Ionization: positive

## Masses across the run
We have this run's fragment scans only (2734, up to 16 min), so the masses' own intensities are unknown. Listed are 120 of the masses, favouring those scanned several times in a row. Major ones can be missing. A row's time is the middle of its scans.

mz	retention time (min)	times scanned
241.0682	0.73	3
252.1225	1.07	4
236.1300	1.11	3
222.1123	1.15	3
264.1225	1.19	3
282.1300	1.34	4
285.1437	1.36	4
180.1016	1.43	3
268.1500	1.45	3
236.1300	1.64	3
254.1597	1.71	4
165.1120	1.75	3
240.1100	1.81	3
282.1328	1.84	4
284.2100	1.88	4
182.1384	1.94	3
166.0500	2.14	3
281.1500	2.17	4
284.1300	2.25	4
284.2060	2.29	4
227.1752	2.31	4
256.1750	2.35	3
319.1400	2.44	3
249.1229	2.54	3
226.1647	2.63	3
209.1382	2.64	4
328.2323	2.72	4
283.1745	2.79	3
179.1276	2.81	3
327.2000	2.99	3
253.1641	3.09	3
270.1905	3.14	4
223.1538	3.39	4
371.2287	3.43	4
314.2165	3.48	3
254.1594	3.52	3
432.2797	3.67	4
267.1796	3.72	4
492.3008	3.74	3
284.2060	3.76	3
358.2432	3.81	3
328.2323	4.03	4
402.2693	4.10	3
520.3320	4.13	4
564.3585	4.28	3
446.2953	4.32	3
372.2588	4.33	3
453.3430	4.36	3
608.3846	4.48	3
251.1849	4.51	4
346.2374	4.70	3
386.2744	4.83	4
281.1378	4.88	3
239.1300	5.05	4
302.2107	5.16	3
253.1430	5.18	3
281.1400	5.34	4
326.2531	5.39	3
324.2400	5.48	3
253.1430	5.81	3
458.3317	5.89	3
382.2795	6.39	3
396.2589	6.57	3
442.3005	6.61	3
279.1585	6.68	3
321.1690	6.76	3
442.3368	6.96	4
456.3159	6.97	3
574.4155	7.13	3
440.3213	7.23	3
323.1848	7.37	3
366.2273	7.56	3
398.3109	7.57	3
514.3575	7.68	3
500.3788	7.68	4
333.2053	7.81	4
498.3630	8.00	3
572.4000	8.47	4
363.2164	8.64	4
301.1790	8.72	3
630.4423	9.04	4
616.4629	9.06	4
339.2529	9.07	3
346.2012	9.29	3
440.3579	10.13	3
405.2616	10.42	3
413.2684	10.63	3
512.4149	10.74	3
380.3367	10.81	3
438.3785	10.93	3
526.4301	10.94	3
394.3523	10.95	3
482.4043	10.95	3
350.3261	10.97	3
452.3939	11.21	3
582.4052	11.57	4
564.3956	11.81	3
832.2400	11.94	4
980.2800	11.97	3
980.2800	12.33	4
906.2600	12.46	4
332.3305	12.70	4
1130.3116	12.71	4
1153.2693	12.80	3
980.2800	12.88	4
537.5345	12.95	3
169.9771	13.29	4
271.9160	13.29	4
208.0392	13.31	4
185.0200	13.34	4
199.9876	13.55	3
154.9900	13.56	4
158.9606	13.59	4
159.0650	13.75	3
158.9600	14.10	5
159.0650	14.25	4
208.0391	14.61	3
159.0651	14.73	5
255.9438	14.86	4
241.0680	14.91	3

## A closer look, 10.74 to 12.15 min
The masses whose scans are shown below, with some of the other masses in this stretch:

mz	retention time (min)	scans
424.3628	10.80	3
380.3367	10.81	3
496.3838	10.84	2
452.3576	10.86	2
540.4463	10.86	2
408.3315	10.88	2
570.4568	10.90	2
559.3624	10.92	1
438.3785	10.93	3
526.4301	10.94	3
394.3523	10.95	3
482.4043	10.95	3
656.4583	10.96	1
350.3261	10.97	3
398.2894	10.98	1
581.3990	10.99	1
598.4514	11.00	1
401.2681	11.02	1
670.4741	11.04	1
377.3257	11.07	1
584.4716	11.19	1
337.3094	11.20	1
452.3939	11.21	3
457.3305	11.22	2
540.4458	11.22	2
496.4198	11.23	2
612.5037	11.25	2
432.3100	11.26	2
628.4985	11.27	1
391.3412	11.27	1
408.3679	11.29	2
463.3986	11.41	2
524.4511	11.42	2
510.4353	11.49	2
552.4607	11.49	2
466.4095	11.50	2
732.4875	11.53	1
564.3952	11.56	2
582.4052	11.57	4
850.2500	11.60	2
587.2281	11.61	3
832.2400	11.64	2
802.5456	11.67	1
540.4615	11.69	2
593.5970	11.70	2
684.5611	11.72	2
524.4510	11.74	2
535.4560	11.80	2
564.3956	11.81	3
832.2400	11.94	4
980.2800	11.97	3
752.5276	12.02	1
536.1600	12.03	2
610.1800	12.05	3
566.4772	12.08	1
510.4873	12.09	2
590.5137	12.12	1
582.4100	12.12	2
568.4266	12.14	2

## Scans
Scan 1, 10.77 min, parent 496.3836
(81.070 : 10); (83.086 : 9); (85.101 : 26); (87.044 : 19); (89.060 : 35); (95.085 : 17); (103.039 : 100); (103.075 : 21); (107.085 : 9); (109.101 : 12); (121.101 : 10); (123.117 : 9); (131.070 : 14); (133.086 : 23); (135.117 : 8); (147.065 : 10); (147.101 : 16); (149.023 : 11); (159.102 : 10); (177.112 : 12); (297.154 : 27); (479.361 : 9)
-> C25H54NO8+; most likely C25H50O8 as [M+NH4]+. No structure assigned. (p = 0.96). Likely class: Carboxylic acids and derivatives.
Structure candidates for C25H50O8 [M+NH4]+, most likely first: CCCCCCCCCCCCCOCCOCCOCCOCCOCCOCC(=O)O 0.28 | none of these 0.72
Fragment ions: 81.070 C6H9+ | 83.086 C6H11+ | 85.101 C6H13+ | 87.044 C4H7O2+ | 89.060 C4H9O2+ | 95.085 C7H11+ | 103.039 C4H7O3+ | 103.075 C5H11O2+ | 107.085 C8H11+ | 109.101 C8H13+ | 123.117 C9H15+ | 131.070 C6H11O3+ | 135.117 C10H15+ | 147.065 C6H11O4+ | 147.101 C7H15O3+ | 149.023 C8H5O3+ | 159.102 C8H15O3+ | 177.112 C8H17O4+ | 297.154 C12H25O8+

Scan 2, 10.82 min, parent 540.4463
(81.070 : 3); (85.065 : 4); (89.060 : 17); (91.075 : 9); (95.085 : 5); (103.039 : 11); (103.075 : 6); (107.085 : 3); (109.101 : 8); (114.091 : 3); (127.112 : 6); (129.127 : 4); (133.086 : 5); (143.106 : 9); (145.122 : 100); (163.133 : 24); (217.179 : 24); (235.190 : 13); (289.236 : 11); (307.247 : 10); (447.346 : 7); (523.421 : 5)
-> C28H62NO8+; most likely C28H58O8 as [M+NH4]+. No structure assigned. (p = 0.93). Likely class: Organooxygen compounds.
Structure candidates for C28H58O8 [M+NH4]+, most likely first: Poly THF n7, OCCCCOCCCCOCCCCOCCCCOCCCCOCCCCOCCCCO 0.23 | none of these 0.77
Fragment ions: 91.075 C4H11O2+ | 95.085 C7H11+ | 103.039 C4H7O3+ | 103.075 C5H11O2+ | 109.101 C8H13+ | 127.112 C8H15O+ | 143.106 C8H15O2+ | 145.122 C8H17O2+ | 163.133 C8H19O3+ | 217.179 C12H25O3+ | 235.190 C12H27O4+ | 289.236 C16H33O4+ | 307.247 C16H35O5+ | 523.421 C28H59O8+ loss of NH3

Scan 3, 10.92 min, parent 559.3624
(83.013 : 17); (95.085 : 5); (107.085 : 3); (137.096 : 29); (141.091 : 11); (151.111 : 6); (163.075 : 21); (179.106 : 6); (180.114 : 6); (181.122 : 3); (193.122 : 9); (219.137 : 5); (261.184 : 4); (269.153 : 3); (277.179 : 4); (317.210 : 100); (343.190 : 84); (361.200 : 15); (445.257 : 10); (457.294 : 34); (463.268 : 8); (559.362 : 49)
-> The ion is C33H51O7+. (p = 1.00).
Fragment ions: 83.013 C4H3O2+ | 95.085 C7H11+ | 137.096 C9H13O+ | 141.091 C8H13O2+ | 151.111 C10H15O+ | 163.075 C10H11O2+ | 179.106 C11H15O2+ | 193.122 C12H17O2+ | 219.137 C14H19O2+ | 317.210 C20H29O3+ | 343.190 C21H27O4+ | 361.200 C21H29O5+ | 445.257 C26H37O6+ | 457.294 C28H41O5+ | 463.268 C26H39O7+ loss of C7H12 | 559.362 precursor

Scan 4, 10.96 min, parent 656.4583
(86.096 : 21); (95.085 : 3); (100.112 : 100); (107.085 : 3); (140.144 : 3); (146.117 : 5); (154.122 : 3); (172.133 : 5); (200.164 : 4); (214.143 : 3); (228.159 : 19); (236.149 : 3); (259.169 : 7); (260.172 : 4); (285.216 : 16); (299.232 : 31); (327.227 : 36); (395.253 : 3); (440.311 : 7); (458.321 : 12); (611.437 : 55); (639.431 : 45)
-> C33H62N5O8+; most likely C33H58N4O8 as [M+NH4]+. No structure assigned. (p = 0.98). Likely class: Peptidomimetics.
Structure candidates for C33H58N4O8 [M+NH4]+, most likely first: CC(C)CC1NC(=O)C(C(C)C)NC(=O)CC(C)COC(=O)C(CC(C)C)N(C)C(=O)C(C(C)C)NC(=O)C(C(C)C)OC1=O 0.16 | Sporidesmolide-I, CC(C)CC1N=C(O)C(C(C)C)N=C(O)C(C(C)C)OC(=O)C(CC(C)C)N(C)C(=O)C(C(C)C)N=C(O)C(C(C)C)OC1=O 0.07 | none of these 0.77
Fragment ions: 86.096 C5H12N+ | 100.112 C6H14N+ | 146.117 C7H16NO2+ | 172.133 C9H18NO2+ | 228.159 C12H22NO3+ | 259.169 C17H23O2+ | 260.172 C10H22N5O3+ | 285.216 C15H29N2O3+ | 299.232 C16H31N2O3+ | 327.227 C17H31N2O4+ | 440.311 C23H42N3O5+ | 458.321 C23H44N3O6+ | 611.437 C32H59N4O7+ loss of CH3NO | 639.431 C33H59N4O8+ loss of NH3

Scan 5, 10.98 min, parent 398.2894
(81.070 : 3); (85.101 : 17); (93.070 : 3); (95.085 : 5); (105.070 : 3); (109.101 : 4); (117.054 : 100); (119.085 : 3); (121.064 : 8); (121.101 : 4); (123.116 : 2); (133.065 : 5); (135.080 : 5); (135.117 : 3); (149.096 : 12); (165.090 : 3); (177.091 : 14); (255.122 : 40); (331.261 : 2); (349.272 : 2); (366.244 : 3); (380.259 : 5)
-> C22H40NO5+; most likely C22H36O5 as [M+NH4]+. No structure assigned. (p = 0.97). Likely class: Phenol ethers.
Fragment ions: 85.101 C6H13+ | 95.085 C7H11+ | 109.101 C8H13+ | 117.054 C5H9O3+ | 121.064 C8H9O+ | 133.065 C9H9O+ | 135.080 C9H11O+ | 149.096 C10H13O+ | 177.091 C11H13O2+ | 255.122 C13H19O5+

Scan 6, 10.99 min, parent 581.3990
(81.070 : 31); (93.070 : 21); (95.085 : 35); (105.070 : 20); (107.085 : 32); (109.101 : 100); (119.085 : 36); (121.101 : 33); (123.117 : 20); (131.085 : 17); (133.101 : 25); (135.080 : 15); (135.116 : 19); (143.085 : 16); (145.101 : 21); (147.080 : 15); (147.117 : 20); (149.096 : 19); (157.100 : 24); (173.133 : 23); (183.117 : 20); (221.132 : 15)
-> C40H53O3+; most likely C40H52O3 as [M+H]+. No structure assigned. (p = 0.75).
Fragment ions: 81.070 C6H9+ | 93.070 C7H9+ | 95.085 C7H11+ | 105.070 C8H9+ | 107.085 C8H11+ | 109.101 C8H13+ | 119.085 C9H11+ | 123.117 C9H15+ | 131.085 C10H11+ | 135.080 C9H11O+ | 135.116 C10H15+ | 143.085 C11H11+ | 147.080 C10H11O+ | 149.096 C10H13O+ | 157.100 C12H13+ | 173.133 C13H17+ | 183.117 C14H15+ | 221.132 C17H17+

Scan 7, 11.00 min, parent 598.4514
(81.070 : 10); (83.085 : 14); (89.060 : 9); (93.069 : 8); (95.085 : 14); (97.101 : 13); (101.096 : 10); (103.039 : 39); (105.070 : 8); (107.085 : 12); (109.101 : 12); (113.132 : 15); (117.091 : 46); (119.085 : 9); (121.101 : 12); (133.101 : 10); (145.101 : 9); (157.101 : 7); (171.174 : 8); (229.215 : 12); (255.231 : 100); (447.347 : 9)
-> C30H64NO10+; most likely C30H60O10 as [M+NH4]+. No structure assigned. (p = 0.98).
Fragment ions: 81.070 C6H9+ | 83.085 C6H11+ | 89.060 C4H9O2+ | 93.069 C7H9+ | 95.085 C7H11+ | 97.101 C7H13+ | 101.096 C6H13O+ | 103.039 C4H7O3+ | 105.070 C8H9+ | 107.085 C8H11+ | 109.101 C8H13+ | 113.132 C8H17+ | 117.091 C6H13O2+ | 119.085 C9H11+ | 157.101 C12H13+ | 171.174 C11H23O+ | 229.215 C14H29O2+ | 255.231 C16H31O2+

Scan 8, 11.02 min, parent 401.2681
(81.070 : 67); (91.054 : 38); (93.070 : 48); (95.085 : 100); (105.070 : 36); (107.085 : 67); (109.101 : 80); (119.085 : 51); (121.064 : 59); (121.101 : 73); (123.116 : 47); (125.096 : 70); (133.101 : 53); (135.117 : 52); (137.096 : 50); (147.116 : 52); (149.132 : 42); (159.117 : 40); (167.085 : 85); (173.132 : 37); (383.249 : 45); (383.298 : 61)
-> The ion is C25H37O4+. (p = 1.00).
Fragment ions: 81.070 C6H9+ | 91.054 C7H7+ | 93.070 C7H9+ | 95.085 C7H11+ | 105.070 C8H9+ | 107.085 C8H11+ | 109.101 C8H13+ | 119.085 C9H11+ | 121.064 C8H9O+ | 123.116 C9H15+ | 125.096 C8H13O+ | 135.117 C10H15+ | 137.096 C9H13O+ | 149.132 C11H17+ | 167.085 C13H11+ | 173.132 C13H17+

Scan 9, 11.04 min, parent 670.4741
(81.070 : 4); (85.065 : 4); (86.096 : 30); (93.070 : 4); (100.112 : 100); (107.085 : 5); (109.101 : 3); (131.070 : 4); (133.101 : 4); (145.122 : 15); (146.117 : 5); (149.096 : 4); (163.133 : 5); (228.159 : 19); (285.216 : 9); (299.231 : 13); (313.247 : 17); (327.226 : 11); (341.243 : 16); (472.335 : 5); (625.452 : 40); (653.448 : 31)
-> C34H64N5O8+; most likely C34H60N4O8 as [M+NH4]+. No structure assigned. (p = 0.99). Likely class: Peptidomimetics.
Fragment ions: 86.096 C5H12N+ | 93.070 C7H9+ | 100.112 C6H14N+ | 107.085 C8H11+ | 145.122 C8H17O2+ | 146.117 C7H16NO2+ | 163.133 C8H19O3+ | 228.159 C12H22NO3+ | 285.216 C15H29N2O3+ | 313.247 C17H33N2O3+ | 327.226 C17H31N2O4+ | 341.243 C18H33N2O4+ | 472.335 C24H46N3O6+ | 625.452 C33H61N4O7+ loss of CH3NO | 653.448 C34H61N4O8+ loss of NH3

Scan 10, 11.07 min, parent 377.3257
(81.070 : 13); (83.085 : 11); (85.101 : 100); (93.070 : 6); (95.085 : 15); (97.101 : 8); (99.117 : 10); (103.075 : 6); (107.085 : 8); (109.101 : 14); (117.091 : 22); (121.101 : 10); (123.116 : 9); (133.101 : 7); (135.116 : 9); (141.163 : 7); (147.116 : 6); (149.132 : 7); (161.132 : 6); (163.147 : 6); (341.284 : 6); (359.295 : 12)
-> C21H45O5+; most likely C21H44O5 as [M+H]+. No structure assigned. (p = 0.93).
Fragment ions: 81.070 C6H9+ | 83.085 C6H11+ | 85.101 C6H13+ | 93.070 C7H9+ | 95.085 C7H11+ | 97.101 C7H13+ | 99.117 C7H15+ | 103.075 C5H11O2+ | 107.085 C8H11+ | 109.101 C8H13+ | 117.091 C6H13O2+ | 123.116 C9H15+ | 135.116 C10H15+ | 141.163 C10H21+ | 149.132 C11H17+ | 161.132 C12H17+ | 163.147 C12H19+

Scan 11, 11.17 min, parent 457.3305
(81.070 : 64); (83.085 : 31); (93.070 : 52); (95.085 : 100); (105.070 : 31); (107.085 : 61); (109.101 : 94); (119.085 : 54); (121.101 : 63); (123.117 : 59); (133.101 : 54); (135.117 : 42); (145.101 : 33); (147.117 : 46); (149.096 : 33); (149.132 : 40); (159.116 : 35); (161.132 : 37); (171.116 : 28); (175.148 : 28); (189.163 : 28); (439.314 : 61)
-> Level 3: related to the [M+H]+ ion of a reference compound, CC(=CCCC(C)C1CCC2(C)C3=CCC4C(C)(C)C(=O)CCC4(C)C3CCC12C)C(=O)O, with +O -CH2 (+1.9793 Da). So [M+H]+ of C29H44O4. The scaffold is a hypothesis.
Fragment ions: 81.070 C6H9+ | 83.085 C6H11+ | 93.070 C7H9+ | 95.085 C7H11+ | 105.070 C8H9+ | 107.085 C8H11+ | 109.101 C8H13+ | 119.085 C9H11+ | 123.117 C9H15+ | 135.117 C10H15+ | 149.096 C10H13O+ | 149.132 C11H17+ | 161.132 C12H17+ | 171.116 C13H15+ | 175.148 C13H19+ | 189.163 C14H21+

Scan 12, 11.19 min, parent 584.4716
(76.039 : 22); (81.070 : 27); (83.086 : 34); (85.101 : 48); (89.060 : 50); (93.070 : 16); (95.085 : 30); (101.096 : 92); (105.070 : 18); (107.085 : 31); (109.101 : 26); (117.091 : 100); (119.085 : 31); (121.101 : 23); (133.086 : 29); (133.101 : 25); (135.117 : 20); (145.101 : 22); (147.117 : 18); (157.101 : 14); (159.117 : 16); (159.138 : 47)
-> The ion is C30H66NO9+. (p = 0.98). Likely class: Organooxygen compounds.
Fragment ions: 81.070 C6H9+ | 83.086 C6H11+ | 85.101 C6H13+ | 89.060 C4H9O2+ | 93.070 C7H9+ | 95.085 C7H11+ | 101.096 C6H13O+ | 105.070 C8H9+ | 107.085 C8H11+ | 109.101 C8H13+ | 117.091 C6H13O2+ | 119.085 C9H11+ | 135.117 C10H15+ | 157.101 C12H13+ | 159.138 C9H19O2+

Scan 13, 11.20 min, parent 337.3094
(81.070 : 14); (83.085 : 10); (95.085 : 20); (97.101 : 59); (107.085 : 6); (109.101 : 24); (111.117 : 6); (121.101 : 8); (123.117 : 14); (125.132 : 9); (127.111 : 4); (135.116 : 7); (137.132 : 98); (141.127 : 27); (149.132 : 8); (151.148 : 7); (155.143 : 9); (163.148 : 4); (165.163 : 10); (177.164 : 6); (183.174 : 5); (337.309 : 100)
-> The ion is C22H41O2+. (p = 0.95).
Fragment ions: 81.070 C6H9+ | 83.085 C6H11+ | 95.085 C7H11+ | 97.101 C7H13+ | 107.085 C8H11+ | 109.101 C8H13+ | 111.117 C8H15+ | 123.117 C9H15+ | 125.132 C9H17+ | 135.116 C10H15+ | 137.132 C10H17+ | 141.127 C9H17O+ | 149.132 C11H17+ | 151.148 C11H19+ | 155.143 C10H19O+ | 163.148 C12H19+ | 165.163 C12H21+ | 177.164 C13H21+ | 183.174 C12H23O+ | 337.309 precursor

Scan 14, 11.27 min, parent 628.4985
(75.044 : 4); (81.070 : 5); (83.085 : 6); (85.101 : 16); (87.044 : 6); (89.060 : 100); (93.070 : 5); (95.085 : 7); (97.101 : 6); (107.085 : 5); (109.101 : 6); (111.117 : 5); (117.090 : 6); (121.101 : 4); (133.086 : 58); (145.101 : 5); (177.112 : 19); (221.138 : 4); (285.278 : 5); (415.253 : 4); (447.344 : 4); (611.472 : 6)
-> Level 3: related to the [M+NH4]+ ion of Polidocanol, CCCCCCCCCCCCOCCOCCOCCOCCOCCOCCOCCOCCOCCO, with +C2H4 (+28.0313 Da). Likely C32H66O10, observed as [M+NH4]+. Treat the relationship as a lead only.
Fragment ions: 83.085 C6H11+ | 85.101 C6H13+ | 87.044 C4H7O2+ | 89.060 C4H9O2+ | 97.101 C7H13+ | 111.117 C8H15+ | 117.090 C6H13O2+ | 177.112 C8H17O4+ | 221.138 C10H21O5+ | 285.278 C18H37O2+ | 415.253 C18H39O10+ | 611.472 C32H67O10+ loss of NH3

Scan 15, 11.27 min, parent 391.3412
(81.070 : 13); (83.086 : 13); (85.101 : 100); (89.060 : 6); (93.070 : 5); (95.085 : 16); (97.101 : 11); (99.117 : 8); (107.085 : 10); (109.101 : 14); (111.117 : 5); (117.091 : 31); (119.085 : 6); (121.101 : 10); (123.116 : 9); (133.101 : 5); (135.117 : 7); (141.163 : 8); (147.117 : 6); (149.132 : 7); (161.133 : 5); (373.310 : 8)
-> C22H47O5+; most likely C22H46O5 as [M+H]+. No structure assigned. (p = 0.93).
Fragment ions: 81.070 C6H9+ | 83.086 C6H11+ | 85.101 C6H13+ | 93.070 C7H9+ | 95.085 C7H11+ | 97.101 C7H13+ | 99.117 C7H15+ | 107.085 C8H11+ | 109.101 C8H13+ | 111.117 C8H15+ | 117.091 C6H13O2+ | 119.085 C9H11+ | 123.116 C9H15+ | 135.117 C10H15+ | 141.163 C10H21+ | 149.132 C11H17+ | 161.133 C12H17+

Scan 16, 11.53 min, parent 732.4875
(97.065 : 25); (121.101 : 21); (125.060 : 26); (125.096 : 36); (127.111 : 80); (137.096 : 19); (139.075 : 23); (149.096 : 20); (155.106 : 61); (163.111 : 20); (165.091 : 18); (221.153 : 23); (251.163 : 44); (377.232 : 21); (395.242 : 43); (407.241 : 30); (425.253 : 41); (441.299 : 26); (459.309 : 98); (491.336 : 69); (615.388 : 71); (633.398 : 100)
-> C38H70NO12+; most likely C38H66O12 as [M+NH4]+. No structure assigned. (p = 0.99).
Fragment ions: 97.065 C6H9O+ | 125.060 C7H9O2+ | 125.096 C8H13O+ | 127.111 C8H15O+ | 137.096 C9H13O+ | 139.075 C8H11O2+ | 149.096 C10H13O+ | 155.106 C9H15O2+ | 163.111 C11H15O+ | 165.091 C10H13O2+ | 221.153 C14H21O2+ | 251.163 C15H23O3+ | 377.232 C22H33O5+ | 395.242 C22H35O6+ | 425.253 C23H37O7+ | 615.388 C36H55O8+ | 633.398 C36H57O9+

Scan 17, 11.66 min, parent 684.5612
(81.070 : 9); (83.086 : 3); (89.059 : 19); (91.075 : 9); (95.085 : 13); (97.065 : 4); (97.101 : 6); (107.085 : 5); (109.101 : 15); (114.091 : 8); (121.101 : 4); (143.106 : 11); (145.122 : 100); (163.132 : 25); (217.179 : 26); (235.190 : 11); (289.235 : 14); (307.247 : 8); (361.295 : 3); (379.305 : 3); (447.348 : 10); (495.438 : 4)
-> Tentative composition C36H78NO10+. (p = 0.51).
Structure candidates for C36H74O10 [M+NH4]+, most likely first: OCCCCOCCCCOCCCCOCCCCOCCCCOCCCCOCCCCOCCCCOCCCCO 0.21 | none of these 0.79
Fragment ions: 81.070 C6H9+ | 91.075 C4H11O2+ | 95.085 C7H11+ | 97.101 C7H13+ | 107.085 C8H11+ | 109.101 C8H13+ | 143.106 C8H15O2+ | 145.122 C8H17O2+ | 163.132 C8H19O3+ | 217.179 C12H25O3+ | 235.190 C12H27O4+ | 307.247 C16H35O5+

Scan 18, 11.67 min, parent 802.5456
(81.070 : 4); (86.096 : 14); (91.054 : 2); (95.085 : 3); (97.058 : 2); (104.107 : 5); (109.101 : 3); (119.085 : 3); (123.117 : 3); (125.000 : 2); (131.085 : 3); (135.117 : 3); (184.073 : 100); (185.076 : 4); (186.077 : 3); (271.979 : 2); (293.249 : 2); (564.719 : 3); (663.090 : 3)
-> Small ions: 104.107 C5H14NO+, 86.096 C5H12N+.

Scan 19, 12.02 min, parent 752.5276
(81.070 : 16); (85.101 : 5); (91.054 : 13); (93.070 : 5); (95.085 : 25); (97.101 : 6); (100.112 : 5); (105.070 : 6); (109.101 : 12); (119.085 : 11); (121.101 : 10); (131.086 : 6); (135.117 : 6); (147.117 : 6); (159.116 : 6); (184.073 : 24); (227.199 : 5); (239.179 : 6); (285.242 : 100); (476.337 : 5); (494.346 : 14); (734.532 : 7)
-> Tentative formulas, best first: C42H74NO10+ 0.24. Small ions: 135.117 C10H15+, 131.086 C10H11+, 119.085 C9H11+, 109.101 C8H13+, 105.070 C8H9+, 100.112 C6H14N+, 97.101 C7H13+, 95.085 C7H11+, 91.054 C7H7+, 85.101 C6H13+, 81.070 C6H9+.

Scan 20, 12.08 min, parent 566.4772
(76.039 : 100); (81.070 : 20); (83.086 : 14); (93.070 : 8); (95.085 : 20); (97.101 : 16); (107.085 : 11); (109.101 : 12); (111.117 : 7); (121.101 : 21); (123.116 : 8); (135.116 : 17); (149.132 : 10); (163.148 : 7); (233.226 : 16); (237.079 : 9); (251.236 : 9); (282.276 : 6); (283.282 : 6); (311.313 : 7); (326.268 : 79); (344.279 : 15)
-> C34H64NO5+; most likely C34H63NO5 as [M+H]+. No structure assigned. (p = 0.99). Likely class: Carboxylic acids and derivatives.
Structure candidates for C34H63NO5 [M+H]+, most likely first: CC(C)CCCCCCCC=CCCC(=O)OC(CCCCCCCCCCCC(C)C)CC(=O)NCC(=O)O 0.19 | CCCCCC=CCCCCCCCC(=O)OC(CCCCCCCC)CCCCCCCC(=O)NCC(=O)O 0.06 | none of these 0.75
Fragment ions: 76.039 C2H6NO2+ | 81.070 C6H9+ | 83.086 C6H11+ | 93.070 C7H9+ | 95.085 C7H11+ | 97.101 C7H13+ | 107.085 C8H11+ | 109.101 C8H13+ | 111.117 C8H15+ | 123.116 C9H15+ | 135.116 C10H15+ | 149.132 C11H17+ | 163.148 C12H19+ | 233.226 C17H29+ | 251.236 C17H31O+ | 326.268 C19H36NO3+ | 344.279 C19H38NO4+

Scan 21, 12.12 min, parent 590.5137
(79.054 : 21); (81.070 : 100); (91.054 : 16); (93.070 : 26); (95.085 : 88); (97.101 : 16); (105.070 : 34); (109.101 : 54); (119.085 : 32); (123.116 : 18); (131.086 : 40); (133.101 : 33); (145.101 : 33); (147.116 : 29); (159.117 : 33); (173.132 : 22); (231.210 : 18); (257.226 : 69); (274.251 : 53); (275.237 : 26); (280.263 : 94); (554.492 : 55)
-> The ion is C37H68NO4+. (p = 0.98).
Fragment ions: 79.054 C6H7+ | 81.070 C6H9+ | 91.054 C7H7+ | 93.070 C7H9+ | 95.085 C7H11+ | 97.101 C7H13+ | 105.070 C8H9+ | 109.101 C8H13+ | 119.085 C9H11+ | 123.116 C9H15+ | 131.086 C10H11+ | 173.132 C13H17+ | 231.210 C17H27+ | 257.226 C19H29+ | 274.251 C19H32N+ | 275.237 C19H31O+ | 280.263 C18H34NO+ | 554.492 C37H64NO2+ loss of 2 H2O

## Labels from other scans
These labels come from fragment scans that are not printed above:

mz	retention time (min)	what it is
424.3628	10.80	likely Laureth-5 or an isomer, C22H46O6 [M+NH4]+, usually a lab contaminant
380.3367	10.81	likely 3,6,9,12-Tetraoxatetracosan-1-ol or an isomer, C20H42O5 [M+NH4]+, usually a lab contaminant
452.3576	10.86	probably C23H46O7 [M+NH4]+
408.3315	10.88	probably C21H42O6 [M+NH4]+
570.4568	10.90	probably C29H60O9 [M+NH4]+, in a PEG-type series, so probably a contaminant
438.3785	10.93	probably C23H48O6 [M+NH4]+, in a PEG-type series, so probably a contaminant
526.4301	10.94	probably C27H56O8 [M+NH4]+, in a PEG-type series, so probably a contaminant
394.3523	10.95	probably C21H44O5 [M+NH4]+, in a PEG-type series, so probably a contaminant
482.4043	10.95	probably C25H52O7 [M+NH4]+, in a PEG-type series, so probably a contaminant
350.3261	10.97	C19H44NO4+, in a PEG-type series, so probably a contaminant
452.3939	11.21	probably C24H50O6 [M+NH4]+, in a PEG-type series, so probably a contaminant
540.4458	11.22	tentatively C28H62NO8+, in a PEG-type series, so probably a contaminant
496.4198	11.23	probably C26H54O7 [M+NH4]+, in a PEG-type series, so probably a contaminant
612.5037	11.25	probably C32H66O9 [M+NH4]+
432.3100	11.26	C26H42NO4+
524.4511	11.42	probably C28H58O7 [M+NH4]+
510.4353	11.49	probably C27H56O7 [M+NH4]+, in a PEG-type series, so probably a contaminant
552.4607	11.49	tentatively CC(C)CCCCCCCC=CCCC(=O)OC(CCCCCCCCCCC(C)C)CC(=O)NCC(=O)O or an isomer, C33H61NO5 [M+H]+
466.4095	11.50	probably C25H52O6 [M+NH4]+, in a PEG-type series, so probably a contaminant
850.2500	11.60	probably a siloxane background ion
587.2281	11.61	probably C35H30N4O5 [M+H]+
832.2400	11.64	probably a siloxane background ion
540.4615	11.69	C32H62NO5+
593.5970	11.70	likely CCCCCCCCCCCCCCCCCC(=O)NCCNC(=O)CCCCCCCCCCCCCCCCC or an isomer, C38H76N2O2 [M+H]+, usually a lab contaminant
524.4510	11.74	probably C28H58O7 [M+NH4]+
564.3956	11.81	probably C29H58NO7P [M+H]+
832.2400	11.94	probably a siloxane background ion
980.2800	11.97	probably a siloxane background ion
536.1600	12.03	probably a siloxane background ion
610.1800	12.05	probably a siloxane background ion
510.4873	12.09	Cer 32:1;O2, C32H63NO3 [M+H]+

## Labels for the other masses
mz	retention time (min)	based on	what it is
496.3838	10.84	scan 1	probably C25H50O8 [M+NH4]+
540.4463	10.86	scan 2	probably C28H58O8 [M+NH4]+, in a PEG-type series, so probably a contaminant
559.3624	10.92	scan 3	C33H51O7+
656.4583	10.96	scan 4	probably C33H58N4O8 [M+NH4]+
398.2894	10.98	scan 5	probably C22H36O5 [M+NH4]+
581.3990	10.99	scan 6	probably C40H52O3 [M+H]+
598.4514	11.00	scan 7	probably C30H60O10 [M+NH4]+
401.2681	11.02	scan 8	C25H37O4+
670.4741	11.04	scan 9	probably C34H60N4O8 [M+NH4]+
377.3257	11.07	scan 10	probably C21H44O5 [M+H]+
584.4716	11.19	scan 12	C30H66NO9+, in a PEG-type series, so probably a contaminant
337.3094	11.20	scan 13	C22H41O2+
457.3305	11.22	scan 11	probably C29H44O4 [M+H]+
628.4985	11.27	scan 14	probably C32H66O10 [M+NH4]+, in a PEG-type series, so probably a contaminant
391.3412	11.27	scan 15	probably C22H46O5 [M+H]+
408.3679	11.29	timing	probably [M+NH4]+ of the molecule that gives 391.3412 (C22H46O5)
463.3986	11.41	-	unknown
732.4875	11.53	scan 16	probably C38H66O12 [M+NH4]+
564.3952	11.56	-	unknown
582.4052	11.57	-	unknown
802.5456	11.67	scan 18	unknown
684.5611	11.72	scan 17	tentatively C36H78NO10+
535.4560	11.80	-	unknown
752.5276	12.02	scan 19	unknown
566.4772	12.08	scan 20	probably C34H63NO5 [M+H]+
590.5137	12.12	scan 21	C37H68NO4+
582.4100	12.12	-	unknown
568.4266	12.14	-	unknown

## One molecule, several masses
- At 11.27 min, 2 masses probably come from one molecule, C22H46O5: 391.3412 [M+H]+ and 408.3679 [M+NH4]+.